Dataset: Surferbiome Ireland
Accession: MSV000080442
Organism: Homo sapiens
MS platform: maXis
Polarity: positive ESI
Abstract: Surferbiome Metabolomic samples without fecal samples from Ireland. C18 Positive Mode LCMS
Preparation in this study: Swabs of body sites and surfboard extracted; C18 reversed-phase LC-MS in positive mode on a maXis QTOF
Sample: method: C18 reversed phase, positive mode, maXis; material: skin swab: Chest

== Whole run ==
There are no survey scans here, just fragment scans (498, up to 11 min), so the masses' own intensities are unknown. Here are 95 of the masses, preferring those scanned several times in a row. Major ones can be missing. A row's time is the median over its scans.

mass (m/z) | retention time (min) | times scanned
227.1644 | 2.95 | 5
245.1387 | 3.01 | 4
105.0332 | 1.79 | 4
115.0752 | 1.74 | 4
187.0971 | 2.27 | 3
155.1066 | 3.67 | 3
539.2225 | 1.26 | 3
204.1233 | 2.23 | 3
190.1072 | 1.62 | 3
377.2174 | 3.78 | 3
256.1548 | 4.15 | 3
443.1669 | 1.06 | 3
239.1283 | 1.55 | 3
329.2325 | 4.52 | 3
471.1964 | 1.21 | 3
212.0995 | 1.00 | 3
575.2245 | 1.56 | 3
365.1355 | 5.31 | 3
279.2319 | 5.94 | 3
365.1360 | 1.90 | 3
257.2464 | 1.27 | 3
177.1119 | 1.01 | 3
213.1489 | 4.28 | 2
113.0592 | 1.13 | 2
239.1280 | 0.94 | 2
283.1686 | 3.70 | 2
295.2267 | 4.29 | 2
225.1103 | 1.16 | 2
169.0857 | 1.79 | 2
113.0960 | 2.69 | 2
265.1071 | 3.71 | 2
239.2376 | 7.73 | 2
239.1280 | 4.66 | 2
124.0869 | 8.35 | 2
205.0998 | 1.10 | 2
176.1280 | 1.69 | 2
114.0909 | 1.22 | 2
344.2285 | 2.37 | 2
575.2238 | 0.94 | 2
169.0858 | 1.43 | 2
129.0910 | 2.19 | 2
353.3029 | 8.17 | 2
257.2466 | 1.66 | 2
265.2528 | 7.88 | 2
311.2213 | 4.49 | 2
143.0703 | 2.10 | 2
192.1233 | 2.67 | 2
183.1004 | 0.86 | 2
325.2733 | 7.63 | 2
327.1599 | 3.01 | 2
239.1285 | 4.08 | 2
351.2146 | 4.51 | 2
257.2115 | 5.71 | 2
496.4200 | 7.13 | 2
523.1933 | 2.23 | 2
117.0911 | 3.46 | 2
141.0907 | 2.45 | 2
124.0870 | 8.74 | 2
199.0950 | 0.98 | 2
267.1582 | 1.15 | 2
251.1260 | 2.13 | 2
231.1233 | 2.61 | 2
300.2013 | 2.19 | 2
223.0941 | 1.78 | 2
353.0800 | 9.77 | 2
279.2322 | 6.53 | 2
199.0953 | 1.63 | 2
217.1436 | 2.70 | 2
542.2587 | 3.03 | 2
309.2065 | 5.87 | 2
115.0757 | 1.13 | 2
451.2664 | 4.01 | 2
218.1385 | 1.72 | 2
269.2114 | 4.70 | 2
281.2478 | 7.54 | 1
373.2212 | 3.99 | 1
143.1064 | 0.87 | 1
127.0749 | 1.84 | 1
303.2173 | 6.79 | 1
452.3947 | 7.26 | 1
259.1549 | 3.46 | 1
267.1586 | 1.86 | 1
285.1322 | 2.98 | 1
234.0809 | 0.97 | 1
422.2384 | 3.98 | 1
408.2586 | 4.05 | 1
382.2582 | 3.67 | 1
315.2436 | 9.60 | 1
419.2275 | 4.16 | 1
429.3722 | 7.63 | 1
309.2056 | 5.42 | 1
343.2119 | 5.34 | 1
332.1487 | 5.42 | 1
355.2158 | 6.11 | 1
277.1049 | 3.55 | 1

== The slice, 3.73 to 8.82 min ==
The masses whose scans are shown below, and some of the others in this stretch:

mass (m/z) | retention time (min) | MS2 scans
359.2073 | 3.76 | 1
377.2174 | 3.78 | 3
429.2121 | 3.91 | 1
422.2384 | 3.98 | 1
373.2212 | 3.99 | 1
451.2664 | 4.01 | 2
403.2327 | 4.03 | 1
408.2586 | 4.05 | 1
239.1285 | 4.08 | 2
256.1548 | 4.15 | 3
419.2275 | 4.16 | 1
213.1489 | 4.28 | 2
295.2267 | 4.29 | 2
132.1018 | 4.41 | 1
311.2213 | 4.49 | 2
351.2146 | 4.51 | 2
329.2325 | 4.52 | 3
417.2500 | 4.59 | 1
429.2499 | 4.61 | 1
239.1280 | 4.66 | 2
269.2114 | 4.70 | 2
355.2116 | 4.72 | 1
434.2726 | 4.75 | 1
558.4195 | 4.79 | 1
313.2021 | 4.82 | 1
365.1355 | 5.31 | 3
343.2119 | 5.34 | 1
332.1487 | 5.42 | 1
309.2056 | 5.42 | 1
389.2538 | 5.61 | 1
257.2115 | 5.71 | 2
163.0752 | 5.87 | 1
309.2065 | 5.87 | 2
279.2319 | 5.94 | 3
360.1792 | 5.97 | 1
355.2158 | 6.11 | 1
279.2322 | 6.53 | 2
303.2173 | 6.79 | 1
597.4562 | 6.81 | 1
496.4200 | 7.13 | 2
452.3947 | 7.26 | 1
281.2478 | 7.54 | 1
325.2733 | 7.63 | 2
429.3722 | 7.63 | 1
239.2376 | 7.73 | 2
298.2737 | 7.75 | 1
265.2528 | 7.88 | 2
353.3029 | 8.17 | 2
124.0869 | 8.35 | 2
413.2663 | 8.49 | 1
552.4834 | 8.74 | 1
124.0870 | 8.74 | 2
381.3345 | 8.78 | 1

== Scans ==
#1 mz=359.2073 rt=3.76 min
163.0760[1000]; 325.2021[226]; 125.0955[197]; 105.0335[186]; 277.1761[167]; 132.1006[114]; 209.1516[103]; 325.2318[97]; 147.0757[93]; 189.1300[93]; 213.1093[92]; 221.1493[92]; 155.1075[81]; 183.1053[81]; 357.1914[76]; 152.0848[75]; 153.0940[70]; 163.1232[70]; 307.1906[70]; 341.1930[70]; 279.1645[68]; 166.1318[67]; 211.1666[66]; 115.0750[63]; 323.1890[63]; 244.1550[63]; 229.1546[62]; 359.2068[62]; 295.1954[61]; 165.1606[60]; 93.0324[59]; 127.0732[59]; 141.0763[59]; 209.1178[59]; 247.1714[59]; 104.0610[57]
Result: Tentative composition C18H31O7+. The call may need more than this one scan.
Annotated peaks:
  105.0335 C7H5O+
  115.0750 C6H11O2+
  125.0955 C8H13O+
  155.1075 C9H15O2+
  163.0760 C10H11O2+
  209.1178 C12H17O3+
  359.2068 C18H31O7+ precursor

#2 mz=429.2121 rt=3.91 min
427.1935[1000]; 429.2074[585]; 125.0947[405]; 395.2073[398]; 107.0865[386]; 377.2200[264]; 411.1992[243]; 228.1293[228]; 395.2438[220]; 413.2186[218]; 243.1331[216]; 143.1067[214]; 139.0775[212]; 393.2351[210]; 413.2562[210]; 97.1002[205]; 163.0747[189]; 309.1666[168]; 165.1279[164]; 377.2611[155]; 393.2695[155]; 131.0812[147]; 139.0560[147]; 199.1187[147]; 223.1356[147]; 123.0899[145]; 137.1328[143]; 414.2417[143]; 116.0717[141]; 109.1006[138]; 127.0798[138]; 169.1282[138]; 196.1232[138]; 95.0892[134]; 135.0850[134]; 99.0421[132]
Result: Mass differences fit H2O to 411.1992, HCl to 393.2351. Fragments with one fitting formula: 165.1279 C11H17O+, 137.1328 C10H17+, 131.0812 C5H11N2O2+, 109.1006 C8H13+, 107.0865 C8H11+, 97.1002 C7H13+. No confident formula. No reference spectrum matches.

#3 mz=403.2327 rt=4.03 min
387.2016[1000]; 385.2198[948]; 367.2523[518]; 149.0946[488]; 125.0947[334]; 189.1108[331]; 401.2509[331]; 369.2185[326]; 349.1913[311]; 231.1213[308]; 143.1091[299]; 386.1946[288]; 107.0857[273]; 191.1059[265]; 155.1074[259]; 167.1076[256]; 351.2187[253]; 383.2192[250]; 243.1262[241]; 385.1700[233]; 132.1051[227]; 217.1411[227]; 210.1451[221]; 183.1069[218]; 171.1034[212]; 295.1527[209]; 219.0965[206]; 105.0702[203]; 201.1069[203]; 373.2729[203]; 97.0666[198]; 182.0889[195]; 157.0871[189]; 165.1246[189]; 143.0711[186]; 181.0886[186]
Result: Mass differences fit H2O to 385.2198. Fragments with one fitting formula: 167.1076 C10H15O2+, 155.1074 C9H15O2+, 143.0711 C7H11O3+, 107.0857 C8H11+, 105.0702 C8H9+. No confident formula. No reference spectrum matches.

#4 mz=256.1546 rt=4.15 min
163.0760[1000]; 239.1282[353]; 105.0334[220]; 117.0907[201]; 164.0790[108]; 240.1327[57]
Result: Likely formula C13H18O4 ([M+NH4]+, ion C13H22NO4+). Class: Benzene and substituted derivatives.
Annotated peaks:
  105.0334 C7H5O+
  117.0907 C6H13O2+
  163.0760 C10H11O2+
  239.1282 C13H19O4+ (NH3 lost)

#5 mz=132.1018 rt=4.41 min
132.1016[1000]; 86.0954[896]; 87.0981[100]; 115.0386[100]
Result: Likely formula C6H13NO2 ([M+H]+, ion C6H14NO2+). Class: Carboxylic acids and derivatives.
Structure candidates for C6H13NO2 [M+H]+, most likely first:
  0.26 Isoleucine, CCC(C)C(N)C(=O)O
  0.05 Leucine, CC(C)CC(N)C(=O)O
  0.69 other
Annotated peaks:
  86.0954 C5H12N+ (CH2O2 lost)
  132.1016 C6H14NO2+ precursor

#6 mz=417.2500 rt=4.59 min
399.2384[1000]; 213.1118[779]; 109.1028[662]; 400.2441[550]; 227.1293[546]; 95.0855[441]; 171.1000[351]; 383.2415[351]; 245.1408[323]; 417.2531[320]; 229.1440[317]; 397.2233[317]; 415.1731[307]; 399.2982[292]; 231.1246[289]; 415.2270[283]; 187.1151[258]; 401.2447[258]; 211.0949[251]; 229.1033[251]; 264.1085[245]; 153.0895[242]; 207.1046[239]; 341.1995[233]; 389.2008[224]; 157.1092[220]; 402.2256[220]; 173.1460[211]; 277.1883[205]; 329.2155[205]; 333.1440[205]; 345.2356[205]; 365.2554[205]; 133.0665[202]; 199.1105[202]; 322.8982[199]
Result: Mass differences fit H2O to 399.2384. Fragments with one fitting formula: 95.0855 C7H11+. No confident formula. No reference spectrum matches.

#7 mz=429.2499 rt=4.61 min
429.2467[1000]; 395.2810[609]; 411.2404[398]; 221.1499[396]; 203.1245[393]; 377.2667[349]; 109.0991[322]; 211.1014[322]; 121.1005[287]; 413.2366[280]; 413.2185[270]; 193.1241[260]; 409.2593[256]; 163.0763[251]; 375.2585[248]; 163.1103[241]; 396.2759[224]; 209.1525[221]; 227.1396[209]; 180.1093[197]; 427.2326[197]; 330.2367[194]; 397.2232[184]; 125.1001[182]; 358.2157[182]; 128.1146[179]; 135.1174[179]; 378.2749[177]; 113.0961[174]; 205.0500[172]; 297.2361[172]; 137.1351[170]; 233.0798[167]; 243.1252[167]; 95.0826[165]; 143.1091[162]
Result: Tentative composition C22H37O8+. The call may need more than this one scan. Much of the strong signal is not assigned to this ion.

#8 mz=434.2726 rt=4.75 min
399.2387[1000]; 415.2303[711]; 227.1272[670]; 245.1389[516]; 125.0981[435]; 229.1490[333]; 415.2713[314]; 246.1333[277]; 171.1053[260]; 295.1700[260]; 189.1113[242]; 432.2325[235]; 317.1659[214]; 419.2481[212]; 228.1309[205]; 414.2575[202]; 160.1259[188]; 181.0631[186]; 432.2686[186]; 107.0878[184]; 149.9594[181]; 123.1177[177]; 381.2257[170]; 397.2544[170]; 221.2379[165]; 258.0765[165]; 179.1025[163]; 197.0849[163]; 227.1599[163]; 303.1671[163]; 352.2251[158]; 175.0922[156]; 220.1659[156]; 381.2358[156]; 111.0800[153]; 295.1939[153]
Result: Fragments with one fitting formula: 123.1177 C9H15+. No confident formula. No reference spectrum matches.

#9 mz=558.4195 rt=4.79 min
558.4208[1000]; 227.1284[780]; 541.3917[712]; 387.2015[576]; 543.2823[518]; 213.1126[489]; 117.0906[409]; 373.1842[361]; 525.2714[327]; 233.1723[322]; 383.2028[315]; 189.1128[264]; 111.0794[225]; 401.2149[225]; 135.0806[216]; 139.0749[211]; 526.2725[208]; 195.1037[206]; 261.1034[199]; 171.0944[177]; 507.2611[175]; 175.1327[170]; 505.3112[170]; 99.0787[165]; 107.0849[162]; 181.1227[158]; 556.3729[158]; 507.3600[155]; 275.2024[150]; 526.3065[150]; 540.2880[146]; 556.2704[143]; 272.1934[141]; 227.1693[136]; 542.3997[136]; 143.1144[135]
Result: Mass differences fit NH3 to 541.3917. Fragments with one fitting formula: 107.0849 C8H11+. No confident formula. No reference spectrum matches.

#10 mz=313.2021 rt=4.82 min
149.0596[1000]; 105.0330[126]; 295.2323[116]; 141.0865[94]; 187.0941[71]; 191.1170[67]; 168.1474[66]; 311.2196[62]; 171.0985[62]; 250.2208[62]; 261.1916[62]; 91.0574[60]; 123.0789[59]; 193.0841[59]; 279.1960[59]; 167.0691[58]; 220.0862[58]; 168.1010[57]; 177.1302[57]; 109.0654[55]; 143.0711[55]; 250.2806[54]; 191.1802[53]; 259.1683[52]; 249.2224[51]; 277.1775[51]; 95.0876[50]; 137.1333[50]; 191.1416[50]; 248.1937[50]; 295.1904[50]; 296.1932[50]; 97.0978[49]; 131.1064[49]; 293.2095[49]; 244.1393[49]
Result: Likely formula C17H28O5 ([M+H]+, ion C17H29O5+).
Structure candidates for C17H28O5 [M+H]+, most likely first:
  0.24 Arteether, CCOC1OC2OC3(C)CCC4C(C)CCC(C1C)C24OO3
  0.07 CCCCCCCC(O)CC(O)Cc1cc(O)c(C)c(=O)o1
  0.69 other
Annotated peaks:
  105.0330 C7H5O+
  109.0654 C7H9O+
  131.1064 C7H15O2+
  137.1333 C10H17+
  143.0711 C7H11O3+
  149.0596 C9H9O2+
  191.1802 C14H23+
  259.1683 C17H23O2+ (3 H2O lost)
  295.1904 C17H27O4+ (H2O lost)

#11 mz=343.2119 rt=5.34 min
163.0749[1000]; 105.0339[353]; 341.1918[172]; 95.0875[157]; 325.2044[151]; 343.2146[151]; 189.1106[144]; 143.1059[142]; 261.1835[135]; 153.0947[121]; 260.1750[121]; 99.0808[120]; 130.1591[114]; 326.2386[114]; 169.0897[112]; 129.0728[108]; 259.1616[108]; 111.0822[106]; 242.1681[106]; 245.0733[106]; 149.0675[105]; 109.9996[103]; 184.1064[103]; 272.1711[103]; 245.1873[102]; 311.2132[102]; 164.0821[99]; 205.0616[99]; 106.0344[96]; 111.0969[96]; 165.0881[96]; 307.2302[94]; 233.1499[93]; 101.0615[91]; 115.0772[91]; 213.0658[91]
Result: Fragments with one fitting formula: 130.1591 C8H20N+, 99.0808 C6H11O+. No confident formula. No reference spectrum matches.

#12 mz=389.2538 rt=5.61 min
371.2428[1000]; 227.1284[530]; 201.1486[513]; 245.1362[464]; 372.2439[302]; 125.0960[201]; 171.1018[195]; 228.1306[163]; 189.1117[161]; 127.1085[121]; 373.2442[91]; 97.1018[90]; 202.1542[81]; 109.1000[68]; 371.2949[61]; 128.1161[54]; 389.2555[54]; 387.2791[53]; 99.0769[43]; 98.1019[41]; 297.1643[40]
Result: Tentative composition C20H37O7+. This scan alone may not settle the call.
Structure candidates for C20H36O7 [M+H]+, most likely first:
  0.23 Scleroketide B, CCCCCCCC(=O)OC1C(C)OC(C)(C(O)C(C)C(=O)O)C(O)C1C
  0.09 CCCCOC(=O)C(C)CC(C)(CC)C(=O)OCC(O)COC(=O)CCC
  0.68 other
Annotated peaks:
  97.1018 C7H13+
  125.0960 C8H13O+
  171.1018 C9H15O3+
  189.1117 C9H17O4+
  201.1486 C11H21O3+
  227.1284 C12H19O4+
  371.2428 C20H35O6+ (H2O lost)
  389.2555 C20H37O7+ precursor

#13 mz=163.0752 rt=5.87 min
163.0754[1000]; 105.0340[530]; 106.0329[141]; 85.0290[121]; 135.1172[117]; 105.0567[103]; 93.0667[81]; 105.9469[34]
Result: Likely formula C10H10O2 ([M+H]+, ion C10H11O2+).
Structure candidates for C10H10O2 [M+H]+, most likely first:
  0.36 Benzoylacetone, CC(=O)CC(=O)c1ccccc1
  0.14 2,3-bis(ethenyl)-6-methylpyran-4-one, C=Cc1oc(C)cc(=O)c1C=C
  0.10 2-methyl-7,8-dihydrochromen-4-one, Cc1cc(=O)c2c(o1)CCC=C2
  0.05 Allyl benzoate, C=CCOC(=O)c1ccccc1
  0.35 other
Annotated peaks:
  85.0290 C4H5O2+ (C6H6 lost)
  105.0340 C7H5O+ (C3H6O lost)
  163.0754 C10H11O2+ precursor

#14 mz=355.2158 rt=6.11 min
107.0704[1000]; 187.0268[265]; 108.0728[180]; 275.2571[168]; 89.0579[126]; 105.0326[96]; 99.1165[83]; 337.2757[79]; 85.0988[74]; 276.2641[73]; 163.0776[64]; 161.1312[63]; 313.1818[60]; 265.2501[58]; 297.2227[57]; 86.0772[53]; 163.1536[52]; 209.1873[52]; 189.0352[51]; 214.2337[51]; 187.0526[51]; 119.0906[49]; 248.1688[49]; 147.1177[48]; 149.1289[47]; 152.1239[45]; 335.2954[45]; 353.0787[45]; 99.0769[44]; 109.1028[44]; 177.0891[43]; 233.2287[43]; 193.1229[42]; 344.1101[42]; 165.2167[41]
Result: Tentative composition C16H35O6S+.
Structure candidates for C16H34O6S [M+H]+, most likely first:
  0.38 2-(2-dodecoxyethoxy)ethyl hydrogen sulfate, CCCCCCCCCCCCOCCOCCOS(=O)(=O)O
  0.10 dodecyl 2-(2-hydroxyethoxy)ethyl sulfate, CCCCCCCCCCCCOS(=O)(=O)OCCOCCO
  0.52 other
Annotated peaks:
  99.1165 C7H15+
  105.0326 C7H5O+
  107.0704 C4H11O3+
  147.1177 C11H15+
  187.0268 C4H11O6S+
  193.1229 C12H17O2+
  275.2571 C16H35O3+ (SO3 lost)

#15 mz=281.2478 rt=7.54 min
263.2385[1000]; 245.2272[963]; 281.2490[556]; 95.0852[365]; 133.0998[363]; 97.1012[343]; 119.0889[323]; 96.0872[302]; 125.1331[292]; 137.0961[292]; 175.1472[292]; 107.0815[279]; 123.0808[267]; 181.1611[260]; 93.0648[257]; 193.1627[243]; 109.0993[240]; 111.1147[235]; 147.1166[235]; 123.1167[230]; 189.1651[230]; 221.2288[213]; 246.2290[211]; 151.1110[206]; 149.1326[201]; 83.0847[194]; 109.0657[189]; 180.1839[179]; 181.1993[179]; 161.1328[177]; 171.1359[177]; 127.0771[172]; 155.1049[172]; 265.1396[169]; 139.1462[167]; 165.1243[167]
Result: Composition C18H33O2+; not identified further.

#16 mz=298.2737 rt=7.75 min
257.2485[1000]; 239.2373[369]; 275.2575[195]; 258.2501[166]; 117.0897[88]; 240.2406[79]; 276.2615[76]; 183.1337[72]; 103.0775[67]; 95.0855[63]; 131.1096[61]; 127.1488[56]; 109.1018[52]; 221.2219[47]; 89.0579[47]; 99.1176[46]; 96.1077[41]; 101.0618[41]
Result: Tentative composition C18H36NO2+. This scan alone may not settle the call.
Annotated peaks:
  95.0855 C7H11+
  99.1176 C7H15+
  109.1018 C8H13+
  127.1488 C9H19+
  239.2373 C16H31O+ (C2H5NO lost)
  257.2485 C16H33O2+ (C2H3N lost)

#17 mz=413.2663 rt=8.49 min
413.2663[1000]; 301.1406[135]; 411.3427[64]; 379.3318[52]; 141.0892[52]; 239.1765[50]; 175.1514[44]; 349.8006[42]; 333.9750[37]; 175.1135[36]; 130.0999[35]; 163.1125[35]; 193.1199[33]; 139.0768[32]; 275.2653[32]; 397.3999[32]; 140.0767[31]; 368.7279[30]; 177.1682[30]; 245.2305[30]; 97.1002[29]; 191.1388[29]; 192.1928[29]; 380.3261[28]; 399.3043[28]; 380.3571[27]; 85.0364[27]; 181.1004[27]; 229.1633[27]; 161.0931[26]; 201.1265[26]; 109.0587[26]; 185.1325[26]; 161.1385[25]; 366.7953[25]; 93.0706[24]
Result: Tentative composition C24H38NaO4+.

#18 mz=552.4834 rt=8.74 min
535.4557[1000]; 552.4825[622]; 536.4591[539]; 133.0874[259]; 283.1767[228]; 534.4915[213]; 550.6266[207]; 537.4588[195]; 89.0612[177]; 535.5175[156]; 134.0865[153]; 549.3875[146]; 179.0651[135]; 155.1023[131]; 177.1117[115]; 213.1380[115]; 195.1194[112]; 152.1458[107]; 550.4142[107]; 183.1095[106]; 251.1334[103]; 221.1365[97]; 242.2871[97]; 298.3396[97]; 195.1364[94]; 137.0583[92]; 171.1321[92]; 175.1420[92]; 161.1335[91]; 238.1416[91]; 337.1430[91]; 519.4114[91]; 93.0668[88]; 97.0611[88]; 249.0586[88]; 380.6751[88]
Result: Tentative composition C30H66NO7+.

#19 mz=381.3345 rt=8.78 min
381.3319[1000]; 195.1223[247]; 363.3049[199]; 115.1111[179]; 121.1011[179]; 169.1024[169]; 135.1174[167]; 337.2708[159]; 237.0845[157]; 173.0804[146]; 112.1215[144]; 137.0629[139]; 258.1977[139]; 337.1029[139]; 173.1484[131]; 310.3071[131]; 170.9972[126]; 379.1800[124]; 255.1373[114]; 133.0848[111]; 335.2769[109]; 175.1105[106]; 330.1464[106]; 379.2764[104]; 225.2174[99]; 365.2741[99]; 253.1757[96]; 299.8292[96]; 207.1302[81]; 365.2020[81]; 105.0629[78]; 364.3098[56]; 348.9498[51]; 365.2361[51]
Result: Fragments with one fitting formula: 135.1174 C10H15+, 121.1011 C9H13+. No confident formula. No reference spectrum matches.

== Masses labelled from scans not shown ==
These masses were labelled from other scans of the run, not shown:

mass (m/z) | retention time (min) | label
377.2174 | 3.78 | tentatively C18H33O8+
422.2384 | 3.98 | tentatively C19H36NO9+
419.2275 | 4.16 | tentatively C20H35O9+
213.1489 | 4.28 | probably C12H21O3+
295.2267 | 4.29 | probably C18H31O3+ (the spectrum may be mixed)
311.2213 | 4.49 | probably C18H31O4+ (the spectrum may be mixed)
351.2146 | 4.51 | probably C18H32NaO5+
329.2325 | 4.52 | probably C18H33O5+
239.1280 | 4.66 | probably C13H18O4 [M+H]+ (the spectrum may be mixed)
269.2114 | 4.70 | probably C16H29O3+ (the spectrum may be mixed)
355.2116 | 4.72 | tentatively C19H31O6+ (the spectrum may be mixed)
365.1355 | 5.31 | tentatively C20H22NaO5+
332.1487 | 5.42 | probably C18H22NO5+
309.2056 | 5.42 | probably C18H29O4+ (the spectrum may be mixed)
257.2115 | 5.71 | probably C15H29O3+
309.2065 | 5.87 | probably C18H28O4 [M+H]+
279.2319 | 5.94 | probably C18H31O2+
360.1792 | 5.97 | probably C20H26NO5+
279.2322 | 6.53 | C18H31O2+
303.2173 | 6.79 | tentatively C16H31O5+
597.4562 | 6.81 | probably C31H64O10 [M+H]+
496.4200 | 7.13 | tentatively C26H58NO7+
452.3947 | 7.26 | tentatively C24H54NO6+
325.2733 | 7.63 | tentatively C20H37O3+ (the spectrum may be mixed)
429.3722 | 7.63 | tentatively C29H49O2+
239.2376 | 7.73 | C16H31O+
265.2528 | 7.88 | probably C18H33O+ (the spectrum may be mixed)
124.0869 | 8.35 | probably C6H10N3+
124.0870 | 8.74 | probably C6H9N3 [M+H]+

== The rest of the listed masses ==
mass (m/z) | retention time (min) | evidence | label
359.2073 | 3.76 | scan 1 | tentatively C18H31O7+
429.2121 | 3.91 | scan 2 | unassigned
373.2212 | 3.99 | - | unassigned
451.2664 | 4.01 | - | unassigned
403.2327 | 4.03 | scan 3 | unassigned
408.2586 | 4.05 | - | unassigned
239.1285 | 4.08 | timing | probably [M+H]+ of the molecule that gives 256.1548 (C13H18O4)
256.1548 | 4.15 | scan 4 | probably C13H18O4 [M+NH4]+
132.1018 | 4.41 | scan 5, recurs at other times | probably C6H13NO2 [M+H]+ (perhaps background, or a peak's tail)
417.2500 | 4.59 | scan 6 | unassigned
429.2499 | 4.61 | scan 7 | tentatively C22H37O8+ (the spectrum may be mixed)
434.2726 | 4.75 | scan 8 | unassigned
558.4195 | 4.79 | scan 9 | unassigned
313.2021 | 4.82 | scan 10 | probably C17H28O5 [M+H]+
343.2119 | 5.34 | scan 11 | unassigned
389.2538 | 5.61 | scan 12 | tentatively C20H37O7+
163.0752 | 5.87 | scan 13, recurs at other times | probably C10H10O2 [M+H]+ (perhaps background, or a peak's tail)
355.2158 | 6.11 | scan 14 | tentatively C16H35O6S+
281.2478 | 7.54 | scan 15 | probably C18H33O2+
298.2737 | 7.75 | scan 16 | tentatively C18H36NO2+
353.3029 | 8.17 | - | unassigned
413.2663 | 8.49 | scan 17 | tentatively C24H38NaO4+
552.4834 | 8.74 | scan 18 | tentatively C30H66NO7+
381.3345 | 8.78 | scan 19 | unassigned

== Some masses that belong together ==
- At 4.15 min, 2 masses probably come from one molecule, C13H18O4: 256.1548 [M+NH4]+ and 239.1285 [M+H]+.